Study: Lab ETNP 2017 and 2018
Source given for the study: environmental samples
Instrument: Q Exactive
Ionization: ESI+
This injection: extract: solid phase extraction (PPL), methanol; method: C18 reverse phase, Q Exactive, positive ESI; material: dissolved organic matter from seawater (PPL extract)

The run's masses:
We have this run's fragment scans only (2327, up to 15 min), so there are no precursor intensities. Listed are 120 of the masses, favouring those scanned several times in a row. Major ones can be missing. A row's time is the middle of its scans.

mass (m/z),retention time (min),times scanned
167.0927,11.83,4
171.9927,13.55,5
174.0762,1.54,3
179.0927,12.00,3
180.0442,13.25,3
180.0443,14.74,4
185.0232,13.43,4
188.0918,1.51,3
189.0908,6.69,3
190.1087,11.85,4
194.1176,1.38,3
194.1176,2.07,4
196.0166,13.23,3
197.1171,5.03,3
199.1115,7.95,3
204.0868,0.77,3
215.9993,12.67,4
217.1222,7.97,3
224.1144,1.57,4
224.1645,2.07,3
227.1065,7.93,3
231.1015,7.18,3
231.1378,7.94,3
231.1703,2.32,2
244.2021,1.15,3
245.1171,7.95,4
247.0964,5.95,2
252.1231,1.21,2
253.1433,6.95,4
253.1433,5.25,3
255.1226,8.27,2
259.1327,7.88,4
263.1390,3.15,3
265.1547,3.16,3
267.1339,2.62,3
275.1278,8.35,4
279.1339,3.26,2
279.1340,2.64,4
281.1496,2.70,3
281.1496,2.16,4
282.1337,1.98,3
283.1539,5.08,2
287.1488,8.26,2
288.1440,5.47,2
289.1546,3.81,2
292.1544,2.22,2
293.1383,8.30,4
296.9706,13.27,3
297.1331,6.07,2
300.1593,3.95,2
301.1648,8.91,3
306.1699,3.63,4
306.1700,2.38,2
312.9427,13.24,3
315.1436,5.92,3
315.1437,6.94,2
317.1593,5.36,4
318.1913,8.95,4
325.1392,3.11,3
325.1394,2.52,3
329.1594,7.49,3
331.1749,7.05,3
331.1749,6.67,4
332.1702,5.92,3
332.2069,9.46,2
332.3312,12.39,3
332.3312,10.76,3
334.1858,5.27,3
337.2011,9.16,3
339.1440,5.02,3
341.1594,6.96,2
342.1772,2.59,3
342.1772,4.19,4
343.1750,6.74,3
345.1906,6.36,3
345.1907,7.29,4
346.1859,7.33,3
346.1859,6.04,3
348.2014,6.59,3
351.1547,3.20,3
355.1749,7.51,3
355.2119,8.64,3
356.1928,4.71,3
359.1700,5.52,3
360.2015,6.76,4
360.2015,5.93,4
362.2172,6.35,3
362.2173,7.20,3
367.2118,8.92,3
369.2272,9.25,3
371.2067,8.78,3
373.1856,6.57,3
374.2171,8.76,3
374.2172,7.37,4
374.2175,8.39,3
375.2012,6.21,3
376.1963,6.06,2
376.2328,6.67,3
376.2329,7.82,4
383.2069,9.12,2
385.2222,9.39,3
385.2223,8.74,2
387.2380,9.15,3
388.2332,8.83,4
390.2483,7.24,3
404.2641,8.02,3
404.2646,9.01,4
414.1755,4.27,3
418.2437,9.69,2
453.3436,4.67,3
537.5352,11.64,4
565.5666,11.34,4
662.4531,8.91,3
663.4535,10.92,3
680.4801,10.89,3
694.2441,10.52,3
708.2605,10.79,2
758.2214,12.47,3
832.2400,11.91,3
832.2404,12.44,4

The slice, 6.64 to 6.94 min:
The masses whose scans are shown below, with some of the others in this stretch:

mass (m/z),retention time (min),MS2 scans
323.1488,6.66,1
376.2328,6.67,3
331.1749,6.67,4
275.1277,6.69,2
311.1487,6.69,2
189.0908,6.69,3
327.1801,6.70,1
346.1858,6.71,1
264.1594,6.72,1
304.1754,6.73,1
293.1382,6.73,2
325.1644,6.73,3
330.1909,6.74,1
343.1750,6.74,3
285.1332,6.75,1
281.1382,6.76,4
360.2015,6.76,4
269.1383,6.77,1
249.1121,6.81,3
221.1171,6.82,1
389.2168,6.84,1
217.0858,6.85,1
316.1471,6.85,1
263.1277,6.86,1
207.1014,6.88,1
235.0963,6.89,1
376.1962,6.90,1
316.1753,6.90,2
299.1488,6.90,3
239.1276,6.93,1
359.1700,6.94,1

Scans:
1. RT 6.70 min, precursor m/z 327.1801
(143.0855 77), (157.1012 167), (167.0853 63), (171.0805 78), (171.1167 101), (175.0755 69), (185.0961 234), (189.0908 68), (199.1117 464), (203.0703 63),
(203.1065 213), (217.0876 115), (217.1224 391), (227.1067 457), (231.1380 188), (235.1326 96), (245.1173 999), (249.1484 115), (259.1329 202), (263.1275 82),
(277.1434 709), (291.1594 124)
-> Ion formula C17H27O6+; adduct and structure open. Confidence 1.00.
Peak assignments:
- 291.1594: C17H23O4+ (2 H2O lost)
- 277.1434: C16H21O4+
- 263.1275: C15H19O4+
- 259.1329: C16H19O3+
- 249.1484: C15H21O3+ (C2H6O3 lost)
- 245.1173: C15H17O3+
- 235.1326: C14H19O3+ (C3H8O3 lost)
- 231.1380: C15H19O2+
- 227.1067: C15H15O2+
- 217.1224: C14H17O2+
- 199.1117: C14H15O+
- 175.0755: C11H11O2+
- 171.1167: C13H15+
- 171.0805: C12H11O+
- 167.0853: C13H11+
- 157.1012: C12H13+
- 143.0855: C11H11+

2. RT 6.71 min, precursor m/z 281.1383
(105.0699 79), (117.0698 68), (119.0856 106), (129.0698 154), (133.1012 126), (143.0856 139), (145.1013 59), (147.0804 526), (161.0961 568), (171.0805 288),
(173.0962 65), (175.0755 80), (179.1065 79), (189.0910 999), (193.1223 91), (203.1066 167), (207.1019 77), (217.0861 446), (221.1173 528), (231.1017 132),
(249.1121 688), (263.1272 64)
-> Ion formula C15H21O5+; adduct and structure open. Confidence 1.00.
Peak assignments:
- 263.1272: C15H19O4+ (H2O lost)
- 249.1121: C14H17O4+ (CH4O lost)
- 231.1017: C14H15O3+
- 221.1173: C13H17O3+ (C2H4O2 lost)
- 217.0861: C13H13O3+
- 207.1019: C12H15O3+ (C3H6O2 lost)
- 203.1066: C13H15O2+ (C2H6O3 lost)
- 193.1223: C12H17O2+ (C3H4O3 lost)
- 189.0910: C12H13O2+ (C3H8O3 lost)
- 179.1065: C11H15O2+ (C4H6O3 lost)
- 175.0755: C11H11O2+ (C4H10O3 lost)
- 173.0962: C12H13O+ (C3H8O4 lost)
- 171.0805: C12H11O+
- 161.0961: C11H13O+ (C4H8O4 lost)
- 147.0804: C10H11O+ (C5H10O4 lost)
- 145.1013: C11H13+ (C4H8O5 lost)
- 143.0856: C11H11+ (C4H10O5 lost)
- 133.1012: C10H13+ (C5H8O5 lost)
- 129.0698: C10H9+ (C5H12O5 lost)
- 119.0856: C9H11+ (C6H10O5 lost)
- 117.0698: C9H9+ (C6H12O5 lost)
- 105.0699: C8H9+ (C7H12O5 lost)

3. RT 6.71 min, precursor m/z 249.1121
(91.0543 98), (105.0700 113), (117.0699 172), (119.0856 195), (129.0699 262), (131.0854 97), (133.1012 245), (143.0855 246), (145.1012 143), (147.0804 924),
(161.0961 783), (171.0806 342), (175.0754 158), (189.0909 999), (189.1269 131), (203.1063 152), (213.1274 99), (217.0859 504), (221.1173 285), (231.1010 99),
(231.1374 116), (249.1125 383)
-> Ion formula C14H17O4+; adduct and structure open. Confidence 1.00.
Peak assignments:
- 249.1125: precursor
- 231.1010: C14H15O3+ (H2O lost)
- 221.1173: C13H17O3+ (CO lost)
- 217.0859: C13H13O3+ (CH4O lost)
- 203.1063: C13H15O2+ (CH2O2 lost)
- 189.0909: C12H13O2+ (C2H4O2 lost)
- 175.0754: C11H11O2+ (C3H6O2 lost)
- 171.0806: C12H11O+ (C2H6O3 lost)
- 161.0961: C11H13O+ (C3H4O3 lost)
- 147.0804: C10H11O+ (C4H6O3 lost)
- 145.1012: C11H13+ (C3H4O4 lost)
- 143.0855: C11H11+ (C3H6O4 lost)
- 133.1012: C10H13+ (C4H4O4 lost)
- 131.0854: C10H11+ (C4H6O4 lost)
- 129.0699: C10H9+ (C4H8O4 lost)
- 119.0856: C9H11+ (C5H6O4 lost)
- 117.0699: C9H9+ (C5H8O4 lost)
- 105.0700: C8H9+ (C6H8O4 lost)
- 91.0543: C7H7+ (C7H10O4 lost)

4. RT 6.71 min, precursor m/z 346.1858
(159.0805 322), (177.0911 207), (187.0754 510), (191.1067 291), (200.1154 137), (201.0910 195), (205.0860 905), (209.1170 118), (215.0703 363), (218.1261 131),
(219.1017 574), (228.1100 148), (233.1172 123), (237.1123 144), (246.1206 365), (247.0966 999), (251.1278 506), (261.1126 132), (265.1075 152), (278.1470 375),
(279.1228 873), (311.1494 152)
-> Likely formula C16H24O7 ([M+NH4]+, ion C16H28NO7+). Confidence 0.95.
Peak assignments:
- 311.1494: C16H23O6+ (H2O + NH3 lost)
- 279.1228: C15H19O5+
- 265.1075: C14H17O5+
- 261.1126: C15H17O4+
- 251.1278: C14H19O4+
- 247.0966: C14H15O4+
- 237.1123: C13H17O4+
- 233.1172: C14H17O3+
- 219.1017: C13H15O3+
- 215.0703: C13H11O3+
- 209.1170: C12H17O3+ (C4H11NO4 lost)
- 201.0910: C13H13O2+
- 187.0754: C12H11O2+
- 177.0911: C11H13O2+
- 159.0805: C11H11O+

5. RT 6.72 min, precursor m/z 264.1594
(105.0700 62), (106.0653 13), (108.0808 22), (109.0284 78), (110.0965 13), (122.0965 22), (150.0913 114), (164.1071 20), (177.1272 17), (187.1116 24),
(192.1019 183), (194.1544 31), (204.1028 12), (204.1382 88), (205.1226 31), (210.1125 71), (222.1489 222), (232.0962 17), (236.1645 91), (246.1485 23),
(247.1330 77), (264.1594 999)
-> Ion formula C15H22NO3+; adduct and structure open. Confidence 1.00.
Peak assignments:
- 264.1594: precursor
- 247.1330: C15H19O3+ (NH3 lost)
- 246.1485: C15H20NO2+ (H2O lost)
- 236.1645: C14H22NO2+ (CO lost)
- 222.1489: C13H20NO2+ (C2H2O lost)
- 210.1125: C11H16NO3+ (C4H6 lost)
- 205.1226: C13H17O2+ (C2H5NO lost)
- 204.1382: C13H18NO+ (C2H4O2 lost)
- 204.1028: C12H14NO2+ (C3H8O lost)
- 194.1544: C12H20NO+ (C3H2O2 lost)
- 192.1019: C11H14NO2+ (C4H8O lost)
- 187.1116: C13H15O+ (C2H7NO2 lost)
- 177.1272: C12H17O+ (C3H5NO2 lost)
- 164.1071: C10H14NO+ (C5H8O2 lost)
- 150.0913: C9H12NO+ (C6H10O2 lost)
- 122.0965: C8H12N+ (C7H10O3 lost)
- 110.0965: C7H12N+ (C8H10O3 lost)
- 109.0284: C6H5O2+ (C9H17NO lost)
- 108.0808: C7H10N+ (C8H12O3 lost)
- 106.0653: C7H8N+ (C8H14O3 lost)
- 105.0700: C8H9+ (C7H13NO3 lost)

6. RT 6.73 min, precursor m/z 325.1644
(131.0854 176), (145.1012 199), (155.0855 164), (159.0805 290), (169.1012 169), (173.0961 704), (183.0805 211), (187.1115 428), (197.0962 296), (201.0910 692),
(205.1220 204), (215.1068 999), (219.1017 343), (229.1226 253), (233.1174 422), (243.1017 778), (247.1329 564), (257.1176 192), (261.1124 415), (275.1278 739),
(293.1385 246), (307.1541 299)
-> Likely formula C17H24O6 ([M+H]+, ion C17H25O6+). Confidence 0.91.
Peak assignments:
- 307.1541: C17H23O5+ (H2O lost)
- 293.1385: C16H21O5+ (CH4O lost)
- 275.1278: C16H19O4+
- 261.1124: C15H17O4+
- 257.1176: C16H17O3+
- 247.1329: C15H19O3+ (C2H6O3 lost)
- 243.1017: C15H15O3+
- 233.1174: C14H17O3+ (C3H8O3 lost)
- 229.1226: C15H17O2+
- 219.1017: C13H15O3+ (C4H10O3 lost)
- 215.1068: C14H15O2+
- 205.1220: C13H17O2+ (C4H8O4 lost)
- 197.0962: C14H13O+
- 187.1115: C13H15O+ (C4H10O5 lost)
- 173.0961: C12H13O+ (C5H12O5 lost)
- 169.1012: C13H13+
- 159.0805: C11H11O+ (C6H14O5 lost)
- 155.0855: C12H11+
- 145.1012: C11H13+ (C6H12O6 lost)
- 131.0854: C10H11+ (C7H14O6 lost)

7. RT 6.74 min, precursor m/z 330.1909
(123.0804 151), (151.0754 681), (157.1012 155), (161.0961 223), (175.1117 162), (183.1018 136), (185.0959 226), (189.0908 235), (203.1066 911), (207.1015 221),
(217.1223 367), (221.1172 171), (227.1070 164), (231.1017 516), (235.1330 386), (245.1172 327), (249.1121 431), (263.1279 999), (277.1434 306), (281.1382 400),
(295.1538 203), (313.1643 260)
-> Likely formula C16H24O6 ([M+NH4]+, ion C16H28NO6+). Confidence 0.96.
Peak assignments:
- 313.1643: C16H25O6+ (NH3 lost)
- 295.1538: C16H23O5+ (H2O + NH3 lost)
- 281.1382: C15H21O5+
- 277.1434: C16H21O4+ (2 H2O + NH3 lost)
- 263.1279: C15H19O4+
- 249.1121: C14H17O4+
- 245.1172: C15H17O3+
- 235.1330: C14H19O3+
- 231.1017: C14H15O3+
- 227.1070: C15H15O2+
- 221.1172: C13H17O3+
- 217.1223: C14H17O2+
- 203.1066: C13H15O2+
- 185.0959: C13H13O+
- 183.1018: C10H15O3+ (C6H13NO3 lost)
- 175.1117: C12H15O+
- 161.0961: C11H13O+
- 157.1012: C12H13+
- 151.0754: C9H11O2+ (C7H17NO4 lost)
- 123.0804: C8H11O+

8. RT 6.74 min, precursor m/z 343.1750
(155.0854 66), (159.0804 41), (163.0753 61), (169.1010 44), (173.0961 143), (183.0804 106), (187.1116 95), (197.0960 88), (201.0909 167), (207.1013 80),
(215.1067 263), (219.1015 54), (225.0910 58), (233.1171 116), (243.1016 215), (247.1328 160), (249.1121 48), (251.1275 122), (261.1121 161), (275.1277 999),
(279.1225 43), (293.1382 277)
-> Likely formula C17H26O7 ([M+H]+, ion C17H27O7+). Confidence 0.97.
Peak assignments:
- 293.1382: C16H21O5+
- 279.1225: C15H19O5+
- 275.1277: C16H19O4+
- 261.1121: C15H17O4+
- 251.1275: C14H19O4+ (C3H8O3 lost)
- 249.1121: C14H17O4+
- 247.1328: C15H19O3+
- 243.1016: C15H15O3+
- 233.1171: C14H17O3+
- 225.0910: C15H13O2+
- 215.1067: C14H15O2+
- 207.1013: C12H15O3+ (C5H12O4 lost)
- 197.0960: C14H13O+
- 187.1116: C13H15O+
- 183.0804: C13H11O+
- 173.0961: C12H13O+
- 169.1010: C13H13+
- 163.0753: C10H11O2+ (C7H16O5 lost)
- 159.0804: C11H11O+
- 155.0854: C12H11+

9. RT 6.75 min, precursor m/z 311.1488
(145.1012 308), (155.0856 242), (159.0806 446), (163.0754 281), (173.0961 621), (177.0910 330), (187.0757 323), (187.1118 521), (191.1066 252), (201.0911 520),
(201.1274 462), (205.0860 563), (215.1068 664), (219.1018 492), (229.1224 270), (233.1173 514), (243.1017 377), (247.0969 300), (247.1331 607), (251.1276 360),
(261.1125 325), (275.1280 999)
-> Ion formula C16H23O6+; adduct and structure open. Confidence 1.00.
Peak assignments:
- 275.1280: C16H19O4+ (2 H2O lost)
- 261.1125: C15H17O4+
- 251.1276: C14H19O4+ (C2H4O2 lost)
- 247.1331: C15H19O3+ (CH2O2 + H2O lost)
- 247.0969: C14H15O4+
- 243.1017: C15H15O3+
- 233.1173: C14H17O3+ (C2H6O3 lost)
- 229.1224: C15H17O2+
- 219.1018: C13H15O3+ (C3H8O3 lost)
- 215.1068: C14H15O2+
- 205.0860: C12H13O3+ (C4H10O3 lost)
- 201.1274: C14H17O+ (C2H6O5 lost)
- 201.0911: C13H13O2+
- 191.1066: C12H15O2+ (C4H8O4 lost)
- 187.1118: C13H15O+ (C3H8O5 lost)
- 177.0910: C11H13O2+ (C5H10O4 lost)
- 173.0961: C12H13O+ (C4H10O5 lost)
- 163.0754: C10H11O2+ (C6H12O4 lost)
- 159.0806: C11H11O+ (C5H12O5 lost)
- 155.0856: C12H11+
- 145.1012: C11H13+ (C5H10O6 lost)

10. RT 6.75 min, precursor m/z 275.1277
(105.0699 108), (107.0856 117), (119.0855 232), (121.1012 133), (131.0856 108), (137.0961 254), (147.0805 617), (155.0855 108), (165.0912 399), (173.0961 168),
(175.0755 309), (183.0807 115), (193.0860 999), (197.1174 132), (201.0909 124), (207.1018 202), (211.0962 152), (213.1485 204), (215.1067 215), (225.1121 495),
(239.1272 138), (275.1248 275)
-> Ion formula C16H19O4+; adduct and structure open. Confidence 1.00.
Peak assignments:
- 275.1248: precursor
- 225.1121: C12H17O4+ (C4H2 lost)
- 215.1067: C14H15O2+ (C2H4O2 lost)
- 211.0962: C11H15O4+ (C5H4 lost)
- 207.1018: C12H15O3+ (C4H4O lost)
- 201.0909: C13H13O2+ (C3H6O2 lost)
- 193.0860: C11H13O3+ (C5H6O lost)
- 183.0807: C13H11O+ (C3H8O3 lost)
- 175.0755: C11H11O2+ (C5H8O2 lost)
- 173.0961: C12H13O+ (C4H6O3 lost)
- 165.0912: C10H13O2+ (C6H6O2 lost)
- 155.0855: C12H11+ (C4H8O4 lost)
- 147.0805: C10H11O+ (C6H8O3 lost)
- 137.0961: C9H13O+ (C7H6O3 lost)
- 131.0856: C10H11+ (C6H8O4 lost)
- 121.1012: C9H13+ (C7H6O4 lost)
- 119.0855: C9H11+ (C7H8O4 lost)
- 107.0856: C8H11+ (C8H8O4 lost)
- 105.0699: C8H9+ (C8H10O4 lost)

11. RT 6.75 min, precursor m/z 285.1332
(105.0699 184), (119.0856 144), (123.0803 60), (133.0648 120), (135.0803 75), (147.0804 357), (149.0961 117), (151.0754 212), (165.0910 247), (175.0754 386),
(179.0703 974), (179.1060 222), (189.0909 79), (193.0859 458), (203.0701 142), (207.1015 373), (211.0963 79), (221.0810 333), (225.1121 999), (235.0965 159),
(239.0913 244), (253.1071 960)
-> Likely formula C14H20O6 ([M+H]+, ion C14H21O6+). Confidence 0.99.
Peak assignments:
- 253.1071: C13H17O5+ (CH4O lost)
- 239.0913: C12H15O5+ (C2H6O lost)
- 235.0965: C13H15O4+
- 225.1121: C12H17O4+ (C2H4O2 lost)
- 221.0810: C12H13O4+
- 211.0963: C11H15O4+ (C3H6O2 lost)
- 207.1015: C12H15O3+ (C2H6O3 lost)
- 203.0701: C12H11O3+
- 193.0859: C11H13O3+ (C3H8O3 lost)
- 189.0909: C12H13O2+
- 179.1060: C11H15O2+ (C3H6O4 lost)
- 179.0703: C10H11O3+ (C4H10O3 lost)
- 175.0754: C11H11O2+
- 165.0910: C10H13O2+ (C4H8O4 lost)
- 151.0754: C9H11O2+ (C5H10O4 lost)
- 149.0961: C10H13O+ (C4H8O5 lost)
- 147.0804: C10H11O+ (C4H10O5 lost)
- 135.0803: C9H11O+ (C5H10O5 lost)
- 133.0648: C9H9O+ (C5H12O5 lost)
- 123.0803: C8H11O+ (C6H10O5 lost)
- 119.0856: C9H11+ (C5H10O6 lost)
- 105.0699: C8H9+ (C6H12O6 lost)

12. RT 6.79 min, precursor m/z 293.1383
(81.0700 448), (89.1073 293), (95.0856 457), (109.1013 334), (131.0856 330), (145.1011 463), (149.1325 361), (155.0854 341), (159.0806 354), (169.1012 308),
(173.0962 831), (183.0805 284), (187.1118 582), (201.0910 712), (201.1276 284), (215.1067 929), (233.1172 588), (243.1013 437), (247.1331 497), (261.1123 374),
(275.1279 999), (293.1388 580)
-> Ion formula C16H21O5+; adduct and structure open. Confidence 1.00.
Peak assignments:
- 293.1388: precursor
- 275.1279: C16H19O4+ (H2O lost)
- 261.1123: C15H17O4+ (CH4O lost)
- 247.1331: C15H19O3+ (CH2O2 lost)
- 243.1013: C15H15O3+
- 233.1172: C14H17O3+ (C2H4O2 lost)
- 215.1067: C14H15O2+ (C2H6O3 lost)
- 201.1276: C14H17O+ (C2H4O4 lost)
- 201.0910: C13H13O2+ (C3H8O3 lost)
- 187.1118: C13H15O+ (C3H6O4 lost)
- 183.0805: C13H11O+
- 173.0962: C12H13O+ (C4H8O4 lost)
- 169.1012: C13H13+ (C3H8O5 lost)
- 159.0806: C11H11O+ (C5H10O4 lost)
- 155.0854: C12H11+ (C4H10O5 lost)
- 149.1325: C11H17+ (C5H4O5 lost)
- 145.1011: C11H13+ (C5H8O5 lost)
- 131.0856: C10H11+ (C6H10O5 lost)
- 109.1013: C8H13+ (C8H8O5 lost)
- 95.0856: C7H11+ (C9H10O5 lost)
- 81.0700: C6H9+

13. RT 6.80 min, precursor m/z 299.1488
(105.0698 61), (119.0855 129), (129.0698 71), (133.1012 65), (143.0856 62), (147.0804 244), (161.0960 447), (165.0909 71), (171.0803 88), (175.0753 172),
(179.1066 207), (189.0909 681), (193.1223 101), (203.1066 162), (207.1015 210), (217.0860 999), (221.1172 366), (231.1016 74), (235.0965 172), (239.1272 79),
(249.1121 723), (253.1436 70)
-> Ion formula C15H23O6+; adduct and structure open. Confidence 1.00.
Peak assignments:
- 253.1436: C14H21O4+ (CH2O2 lost)
- 249.1121: C14H17O4+
- 239.1272: C13H19O4+ (C2H4O2 lost)
- 235.0965: C13H15O4+
- 231.1016: C14H15O3+
- 221.1172: C13H17O3+ (C2H6O3 lost)
- 217.0860: C13H13O3+
- 207.1015: C12H15O3+ (C3H8O3 lost)
- 203.1066: C13H15O2+
- 193.1223: C12H17O2+ (C3H6O4 lost)
- 189.0909: C12H13O2+
- 179.1066: C11H15O2+ (C4H8O4 lost)
- 171.0803: C12H11O+
- 165.0909: C10H13O2+ (C5H10O4 lost)
- 161.0960: C11H13O+ (C4H10O5 lost)
- 147.0804: C10H11O+ (C5H12O5 lost)
- 143.0856: C11H11+
- 133.1012: C10H13+ (C5H10O6 lost)
- 129.0698: C10H9+
- 119.0855: C9H11+ (C6H12O6 lost)
- 105.0698: C8H9+ (C7H14O6 lost)

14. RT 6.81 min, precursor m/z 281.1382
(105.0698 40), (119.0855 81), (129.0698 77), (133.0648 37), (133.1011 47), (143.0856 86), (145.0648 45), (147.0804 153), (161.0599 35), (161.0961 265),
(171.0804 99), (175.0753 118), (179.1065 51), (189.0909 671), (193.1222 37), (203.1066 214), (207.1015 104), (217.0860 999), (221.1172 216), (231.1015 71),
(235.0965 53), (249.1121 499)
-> Ion formula C15H21O5+; adduct and structure open. Confidence 1.00.
Peak assignments:
- 249.1121: C14H17O4+ (CH4O lost)
- 235.0965: C13H15O4+ (C2H6O lost)
- 231.1015: C14H15O3+
- 221.1172: C13H17O3+ (C2H4O2 lost)
- 217.0860: C13H13O3+
- 207.1015: C12H15O3+ (C3H6O2 lost)
- 203.1066: C13H15O2+ (C2H6O3 lost)
- 189.0909: C12H13O2+ (C3H8O3 lost)
- 179.1065: C11H15O2+ (C4H6O3 lost)
- 175.0753: C11H11O2+ (C4H10O3 lost)
- 171.0804: C12H11O+
- 161.0961: C11H13O+ (C4H8O4 lost)
- 147.0804: C10H11O+ (C5H10O4 lost)
- 145.0648: C10H9O+ (C5H12O4 lost)
- 143.0856: C11H11+ (C4H10O5 lost)
- 133.1011: C10H13+ (C5H8O5 lost)
- 129.0698: C10H9+ (C5H12O5 lost)
- 119.0855: C9H11+ (C6H10O5 lost)
- 105.0698: C8H9+ (C7H12O5 lost)

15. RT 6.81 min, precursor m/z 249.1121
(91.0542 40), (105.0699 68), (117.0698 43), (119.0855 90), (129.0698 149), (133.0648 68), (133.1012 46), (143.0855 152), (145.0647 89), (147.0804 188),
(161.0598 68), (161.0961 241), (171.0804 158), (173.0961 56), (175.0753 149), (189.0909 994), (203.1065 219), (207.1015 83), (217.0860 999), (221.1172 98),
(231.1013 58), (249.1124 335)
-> Ion formula C14H17O4+; adduct and structure open. Confidence 1.00.
Peak assignments:
- 249.1124: precursor
- 231.1013: C14H15O3+ (H2O lost)
- 221.1172: C13H17O3+ (CO lost)
- 217.0860: C13H13O3+ (CH4O lost)
- 207.1015: C12H15O3+ (C2H2O lost)
- 203.1065: C13H15O2+ (CH2O2 lost)
- 189.0909: C12H13O2+ (C2H4O2 lost)
- 175.0753: C11H11O2+ (C3H6O2 lost)
- 173.0961: C12H13O+ (C2H4O3 lost)
- 171.0804: C12H11O+ (C2H6O3 lost)
- 161.0961: C11H13O+ (C3H4O3 lost)
- 161.0598: C10H9O2+ (C4H8O2 lost)
- 147.0804: C10H11O+ (C4H6O3 lost)
- 145.0647: C10H9O+ (C4H8O3 lost)
- 143.0855: C11H11+ (C3H6O4 lost)
- 133.1012: C10H13+ (C4H4O4 lost)
- 133.0648: C9H9O+ (C5H8O3 lost)
- 129.0698: C10H9+ (C4H8O4 lost)
- 119.0855: C9H11+ (C5H6O4 lost)
- 117.0698: C9H9+ (C5H8O4 lost)
- 105.0699: C8H9+ (C6H8O4 lost)
- 91.0542: C7H7+ (C7H10O4 lost)

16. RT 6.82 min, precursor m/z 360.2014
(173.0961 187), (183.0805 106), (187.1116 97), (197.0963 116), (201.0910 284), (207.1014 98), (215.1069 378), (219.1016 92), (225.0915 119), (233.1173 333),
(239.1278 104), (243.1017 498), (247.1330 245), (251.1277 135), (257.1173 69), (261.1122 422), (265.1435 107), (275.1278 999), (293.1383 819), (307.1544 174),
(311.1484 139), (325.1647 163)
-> Appears at about the same time as scan 8, and the two masses fit one molecule, C17H26O7, as [M+H]+ there and [M+NH4]+ here. That would make the ion C17H30NO7+.
Peak assignments:
- 325.1647: C17H25O6+ (H2O + NH3 lost)
- 311.1484: C16H23O6+
- 307.1544: C17H23O5+ (2 H2O + NH3 lost)
- 293.1383: C16H21O5+
- 275.1278: C16H19O4+
- 265.1435: C15H21O4+
- 261.1122: C15H17O4+
- 257.1173: C16H17O3+
- 251.1277: C14H19O4+
- 247.1330: C15H19O3+
- 243.1017: C15H15O3+
- 239.1278: C13H19O4+ (C4H11NO3 lost)
- 233.1173: C14H17O3+
- 215.1069: C14H15O2+
- 197.0963: C14H13O+
- 187.1116: C13H15O+
- 183.0805: C13H11O+
- 173.0961: C12H13O+

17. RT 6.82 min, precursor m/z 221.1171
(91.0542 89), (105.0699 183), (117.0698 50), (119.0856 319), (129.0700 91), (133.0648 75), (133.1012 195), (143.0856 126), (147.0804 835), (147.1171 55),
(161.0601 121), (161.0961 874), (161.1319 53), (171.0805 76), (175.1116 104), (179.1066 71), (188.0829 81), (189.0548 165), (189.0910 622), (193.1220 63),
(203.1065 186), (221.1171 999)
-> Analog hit: Methyl jasmonate | CCC=CCC1C(=O)CCC1CC(=O)OC | [M+H-H2O]+ | delta +13.9793 | +O -H2. Ion formula C13H17O3+. The link is tentative.
Peak assignments:
- 221.1171: precursor
- 203.1065: C13H15O2+ (H2O lost)
- 189.0910: C12H13O2+ (CH4O lost)
- 179.1066: C11H15O2+ (C2H2O lost)
- 175.1116: C12H15O+ (CH2O2 lost)
- 171.0805: C12H11O+
- 161.0961: C11H13O+ (C2H4O2 lost)
- 147.1171: C11H15+ (C2H2O3 lost)
- 147.0804: C10H11O+ (C3H6O2 lost)
- 133.1012: C10H13+ (C3H4O3 lost)
- 133.0648: C9H9O+ (C4H8O2 lost)
- 129.0700: C10H9+ (C3H8O3 lost)
- 119.0856: C9H11+ (C4H6O3 lost)
- 105.0699: C8H9+ (C5H8O3 lost)
- 91.0542: C7H7+ (C6H10O3 lost)

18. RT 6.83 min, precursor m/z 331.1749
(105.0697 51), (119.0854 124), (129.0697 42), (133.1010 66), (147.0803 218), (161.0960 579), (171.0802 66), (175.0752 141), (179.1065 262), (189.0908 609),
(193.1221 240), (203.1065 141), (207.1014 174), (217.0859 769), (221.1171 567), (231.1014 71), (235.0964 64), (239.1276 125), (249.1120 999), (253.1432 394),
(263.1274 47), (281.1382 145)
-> Likely formula C16H26O7 ([M+H]+, ion C16H27O7+). Confidence 0.95.
Peak assignments:
- 281.1382: C15H21O5+
- 263.1274: C15H19O4+
- 253.1432: C14H21O4+ (C2H6O3 lost)
- 249.1120: C14H17O4+
- 239.1276: C13H19O4+ (C3H8O3 lost)
- 235.0964: C13H15O4+
- 231.1014: C14H15O3+
- 221.1171: C13H17O3+
- 217.0859: C13H13O3+
- 203.1065: C13H15O2+
- 193.1221: C12H17O2+ (C4H10O5 lost)
- 179.1065: C11H15O2+ (C5H12O5 lost)
- 175.0752: C11H11O2+
- 171.0802: C12H11O+
- 161.0960: C11H13O+
- 147.0803: C10H11O+
- 133.1010: C10H13+ (C6H14O7 lost)
- 129.0697: C10H9+
- 119.0854: C9H11+
- 105.0697: C8H9+

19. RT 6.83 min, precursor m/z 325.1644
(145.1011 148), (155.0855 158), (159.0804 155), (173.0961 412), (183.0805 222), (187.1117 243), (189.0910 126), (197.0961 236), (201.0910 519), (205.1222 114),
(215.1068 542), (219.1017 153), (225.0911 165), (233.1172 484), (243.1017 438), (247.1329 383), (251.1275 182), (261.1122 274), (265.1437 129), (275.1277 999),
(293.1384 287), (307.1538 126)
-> Ion formula C17H25O6+; adduct and structure open. Confidence 1.00.
Peak assignments:
- 307.1538: C17H23O5+ (H2O lost)
- 293.1384: C16H21O5+ (CH4O lost)
- 275.1277: C16H19O4+
- 265.1437: C15H21O4+ (C2H4O2 lost)
- 261.1122: C15H17O4+
- 251.1275: C14H19O4+ (C3H6O2 lost)
- 247.1329: C15H19O3+ (C2H6O3 lost)
- 243.1017: C15H15O3+
- 233.1172: C14H17O3+ (C3H8O3 lost)
- 225.0911: C15H13O2+
- 219.1017: C13H15O3+ (C4H10O3 lost)
- 215.1068: C14H15O2+
- 205.1222: C13H17O2+ (C4H8O4 lost)
- 197.0961: C14H13O+
- 189.0910: C12H13O2+ (C5H12O4 lost)
- 187.1117: C13H15O+ (C4H10O5 lost)
- 173.0961: C12H13O+ (C5H12O5 lost)
- 159.0804: C11H11O+ (C6H14O5 lost)
- 155.0855: C12H11+
- 145.1011: C11H13+ (C6H12O6 lost)

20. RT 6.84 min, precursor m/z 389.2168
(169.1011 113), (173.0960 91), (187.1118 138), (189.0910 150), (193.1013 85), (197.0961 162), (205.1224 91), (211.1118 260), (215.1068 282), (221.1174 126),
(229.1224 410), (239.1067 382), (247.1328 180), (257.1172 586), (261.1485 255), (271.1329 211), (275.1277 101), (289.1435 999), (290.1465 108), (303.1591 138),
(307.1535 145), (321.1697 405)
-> Small ions: 169.1011 C13H13+. Candidate ion formulas, none certain: C19H33O8+ 0.23.

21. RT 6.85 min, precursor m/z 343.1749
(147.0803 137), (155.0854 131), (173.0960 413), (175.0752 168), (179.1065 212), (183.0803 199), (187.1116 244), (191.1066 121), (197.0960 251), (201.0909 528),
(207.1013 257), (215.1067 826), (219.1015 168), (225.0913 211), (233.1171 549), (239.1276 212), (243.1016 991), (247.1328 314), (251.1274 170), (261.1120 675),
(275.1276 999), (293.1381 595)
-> Likely formula C17H26O7 ([M+H]+, ion C17H27O7+). Confidence 0.97.
Peak assignments:
- 293.1381: C16H21O5+
- 275.1276: C16H19O4+
- 261.1120: C15H17O4+
- 251.1274: C14H19O4+ (C3H8O3 lost)
- 247.1328: C15H19O3+
- 243.1016: C15H15O3+
- 239.1276: C13H19O4+ (C4H8O3 lost)
- 233.1171: C14H17O3+
- 225.0913: C15H13O2+
- 215.1067: C14H15O2+
- 207.1013: C12H15O3+ (C5H12O4 lost)
- 197.0960: C14H13O+
- 191.1066: C12H15O2+ (C5H12O5 lost)
- 187.1116: C13H15O+
- 183.0803: C13H11O+
- 179.1065: C11H15O2+ (C6H12O5 lost)
- 175.0752: C11H11O2+
- 173.0960: C12H13O+
- 155.0854: C12H11+
- 147.0803: C10H11O+ (C7H16O6 lost)

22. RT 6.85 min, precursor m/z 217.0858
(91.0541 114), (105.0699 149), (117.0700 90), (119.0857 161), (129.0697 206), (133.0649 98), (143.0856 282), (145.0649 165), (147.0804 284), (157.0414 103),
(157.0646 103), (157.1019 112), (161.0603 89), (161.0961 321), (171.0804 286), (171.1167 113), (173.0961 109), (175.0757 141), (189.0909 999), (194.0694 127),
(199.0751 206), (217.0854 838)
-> Ion formula C13H13O3+; adduct and structure open. Confidence 1.00.
Peak assignments:
- 217.0854: precursor
- 199.0751: C13H11O2+ (H2O lost)
- 189.0909: C12H13O2+ (CO lost)
- 175.0757: C11H11O2+ (C2H2O lost)
- 173.0961: C12H13O+ (CO2 lost)
- 171.0804: C12H11O+ (CH2O2 lost)
- 161.0961: C11H13O+ (C2O2 lost)
- 161.0603: C10H9O2+ (C3H4O lost)
- 157.0646: C11H9O+ (C2H4O2 lost)
- 147.0804: C10H11O+ (C3H2O2 lost)
- 145.0649: C10H9O+ (C3H4O2 lost)
- 143.0856: C11H11+ (C2H2O3 lost)
- 133.0649: C9H9O+ (C4H4O2 lost)
- 129.0697: C10H9+ (C3H4O3 lost)
- 119.0857: C9H11+ (C4H2O3 lost)
- 117.0700: C9H9+ (C4H4O3 lost)
- 105.0699: C8H9+ (C5H4O3 lost)
- 91.0541: C7H7+ (C6H6O3 lost)

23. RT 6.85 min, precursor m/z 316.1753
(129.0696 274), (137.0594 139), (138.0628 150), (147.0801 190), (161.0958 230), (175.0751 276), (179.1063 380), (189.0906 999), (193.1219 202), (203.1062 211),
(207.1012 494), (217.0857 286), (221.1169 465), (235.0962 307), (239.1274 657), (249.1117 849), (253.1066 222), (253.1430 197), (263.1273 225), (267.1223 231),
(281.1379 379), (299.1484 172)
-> Ion formula C15H26NO6+; adduct and structure open. Confidence 1.00.
Peak assignments:
- 299.1484: C15H23O6+ (NH3 lost)
- 281.1379: C15H21O5+ (H2O + NH3 lost)
- 267.1223: C14H19O5+
- 263.1273: C15H19O4+ (2 H2O + NH3 lost)
- 253.1430: C14H21O4+ (CH5NO2 lost)
- 253.1066: C13H17O5+
- 249.1117: C14H17O4+
- 239.1274: C13H19O4+ (C2H7NO2 lost)
- 235.0962: C13H15O4+
- 221.1169: C13H17O3+
- 217.0857: C13H13O3+
- 207.1012: C12H15O3+
- 203.1062: C13H15O2+
- 193.1219: C12H17O2+ (C3H9NO4 lost)
- 189.0906: C12H13O2+
- 179.1063: C11H15O2+ (C4H11NO4 lost)
- 161.0958: C11H13O+
- 147.0801: C10H11O+
- 137.0594: C8H9O2+ (C7H17NO4 lost)
- 129.0696: C10H9+

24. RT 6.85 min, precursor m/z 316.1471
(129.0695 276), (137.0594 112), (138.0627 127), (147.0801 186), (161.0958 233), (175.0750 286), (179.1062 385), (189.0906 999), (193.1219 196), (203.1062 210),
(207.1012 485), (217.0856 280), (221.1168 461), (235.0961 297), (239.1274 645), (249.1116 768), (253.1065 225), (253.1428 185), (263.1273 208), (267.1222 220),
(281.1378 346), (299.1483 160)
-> Small ions: 161.0958 C11H13O+, 147.0801 C10H11O+, 129.0695 C10H9+.

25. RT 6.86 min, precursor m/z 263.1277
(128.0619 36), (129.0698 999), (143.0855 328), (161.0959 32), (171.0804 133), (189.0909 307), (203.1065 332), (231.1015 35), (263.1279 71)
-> Ion formula C15H19O4+; adduct and structure open. Confidence 1.00.
Peak assignments:
- 263.1279: precursor
- 203.1065: C13H15O2+ (C2H4O2 lost)
- 189.0909: C12H13O2+ (C3H6O2 lost)
- 171.0804: C12H11O+ (C3H8O3 lost)
- 143.0855: C11H11+ (C4H8O4 lost)
- 129.0698: C10H9+ (C5H10O4 lost)

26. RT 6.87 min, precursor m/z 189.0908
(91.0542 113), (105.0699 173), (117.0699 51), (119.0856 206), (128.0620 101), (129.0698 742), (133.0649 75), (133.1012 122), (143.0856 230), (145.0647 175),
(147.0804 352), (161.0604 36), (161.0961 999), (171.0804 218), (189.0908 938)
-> Ion formula C12H13O2+; adduct and structure open. Confidence 1.00.
Peak assignments:
- 189.0908: precursor
- 171.0804: C12H11O+ (H2O lost)
- 161.0961: C11H13O+ (CO lost)
- 147.0804: C10H11O+ (C2H2O lost)
- 145.0647: C10H9O+ (C2H4O lost)
- 143.0856: C11H11+ (CH2O2 lost)
- 133.1012: C10H13+ (C2O2 lost)
- 133.0649: C9H9O+ (C3H4O lost)
- 129.0698: C10H9+ (C2H4O2 lost)
- 128.0620: C10H8+•
- 119.0856: C9H11+ (C3H2O2 lost)
- 117.0699: C9H9+ (C3H4O2 lost)
- 105.0699: C8H9+ (C4H4O2 lost)
- 91.0542: C7H7+ (C5H6O2 lost)

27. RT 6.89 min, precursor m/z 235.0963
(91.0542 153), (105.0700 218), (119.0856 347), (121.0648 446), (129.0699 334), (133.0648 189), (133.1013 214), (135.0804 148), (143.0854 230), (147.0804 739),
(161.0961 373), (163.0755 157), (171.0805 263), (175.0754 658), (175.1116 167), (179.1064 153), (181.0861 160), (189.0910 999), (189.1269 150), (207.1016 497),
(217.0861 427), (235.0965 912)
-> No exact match. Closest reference: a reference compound, CC(C(=O)O)=C1CCC2(C)CCC(=O)C(C)C2C1=O ([M+H]+ 265.1434), shifted by -30.0470 (-C2H6). That gives C13H14O4 ([M+H]+). Treat the relationship as a lead only.
Peak assignments:
- 235.0965: precursor
- 217.0861: C13H13O3+ (H2O lost)
- 207.1016: C12H15O3+ (CO lost)
- 189.0910: C12H13O2+ (CH2O2 lost)
- 175.0754: C11H11O2+ (C2H4O2 lost)
- 171.0805: C12H11O+ (CH2O2 + H2O lost)
- 161.0961: C11H13O+ (C2H2O3 lost)
- 147.0804: C10H11O+ (C3H4O3 lost)
- 143.0854: C11H11+ (C2H4O4 lost)
- 135.0804: C9H11O+ (C4H4O3 lost)
- 133.1013: C10H13+ (C3H2O4 lost)
- 133.0648: C9H9O+ (C4H6O3 lost)
- 129.0699: C10H9+ (C3H6O4 lost)
- 121.0648: C8H9O+ (C5H6O3 lost)
- 119.0856: C9H11+ (C4H4O4 lost)
- 105.0700: C8H9+ (C5H6O4 lost)
- 91.0542: C7H7+ (C6H8O4 lost)

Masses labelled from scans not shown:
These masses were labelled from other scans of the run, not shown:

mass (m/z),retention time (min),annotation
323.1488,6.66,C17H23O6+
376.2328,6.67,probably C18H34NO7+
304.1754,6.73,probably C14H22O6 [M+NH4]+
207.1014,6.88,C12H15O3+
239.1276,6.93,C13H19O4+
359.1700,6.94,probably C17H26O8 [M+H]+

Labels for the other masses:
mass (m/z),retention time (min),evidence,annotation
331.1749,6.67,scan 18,probably C16H26O7 [M+H]+
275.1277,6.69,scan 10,C16H19O4+
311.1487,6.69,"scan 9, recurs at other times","C16H23O6+ (perhaps background, or a peak's tail)"
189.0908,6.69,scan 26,C12H13O2+
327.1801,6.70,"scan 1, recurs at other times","C17H27O6+ (perhaps background, or a peak's tail)"
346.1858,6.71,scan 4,probably C16H24O7 [M+NH4]+
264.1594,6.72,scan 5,C15H22NO3+
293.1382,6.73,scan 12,C16H21O5+
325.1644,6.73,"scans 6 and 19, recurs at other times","probably C17H24O6 [M+H]+ (perhaps background, or a peak's tail)"
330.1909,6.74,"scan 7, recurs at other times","probably C16H24O6 [M+NH4]+ (perhaps background, or a peak's tail)"
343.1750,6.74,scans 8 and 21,probably C17H26O7 [M+H]+
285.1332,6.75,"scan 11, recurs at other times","probably C14H20O6 [M+H]+ (perhaps background, or a peak's tail)"
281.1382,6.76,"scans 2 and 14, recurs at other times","C15H21O5+ (perhaps background, or a peak's tail)"
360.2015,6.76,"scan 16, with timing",probably [M+NH4]+ of the molecule that gives 343.1750 (C17H26O7)
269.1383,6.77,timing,probably [M+H-H2O]+ of the molecule that gives 304.1754 (C14H22O6)
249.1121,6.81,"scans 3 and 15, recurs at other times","C14H17O4+ (perhaps background, or a peak's tail)"
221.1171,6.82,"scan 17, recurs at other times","C13H17O3+ (perhaps background, or a peak's tail)"
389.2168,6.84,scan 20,unassigned
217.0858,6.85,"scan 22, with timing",probably [M+H-H2O]+ of the molecule that gives 235.0963 (C13H14O4)
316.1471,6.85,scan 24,unassigned
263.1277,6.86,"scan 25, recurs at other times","C15H19O4+ (perhaps background, or a peak's tail)"
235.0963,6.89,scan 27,probably C13H14O4 [M+H]+
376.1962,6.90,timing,probably [M+NH4]+ of the molecule that gives 359.1700 (C17H26O8)
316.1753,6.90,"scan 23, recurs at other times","C15H26NO6+ (perhaps background, or a peak's tail)"
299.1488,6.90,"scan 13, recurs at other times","C15H23O6+ (perhaps background, or a peak's tail)"

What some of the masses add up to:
- At 6.73 min, 2 masses probably come from one molecule, C14H22O6: 304.1754 [M+NH4]+ and 269.1383 [M+H-H2O]+.
- At 6.74 min, 2 masses probably come from one molecule, C17H26O7: 343.1750 [M+H]+ and 360.2015 [M+NH4]+.
- At 6.89 min, 2 masses probably come from one molecule, C13H14O4: 235.0963 [M+H]+ and 217.0858 [M+H-H2O]+.
- At 6.94 min, 2 masses probably come from one molecule, C17H26O8: 359.1700 [M+H]+ and 376.1962 [M+NH4]+.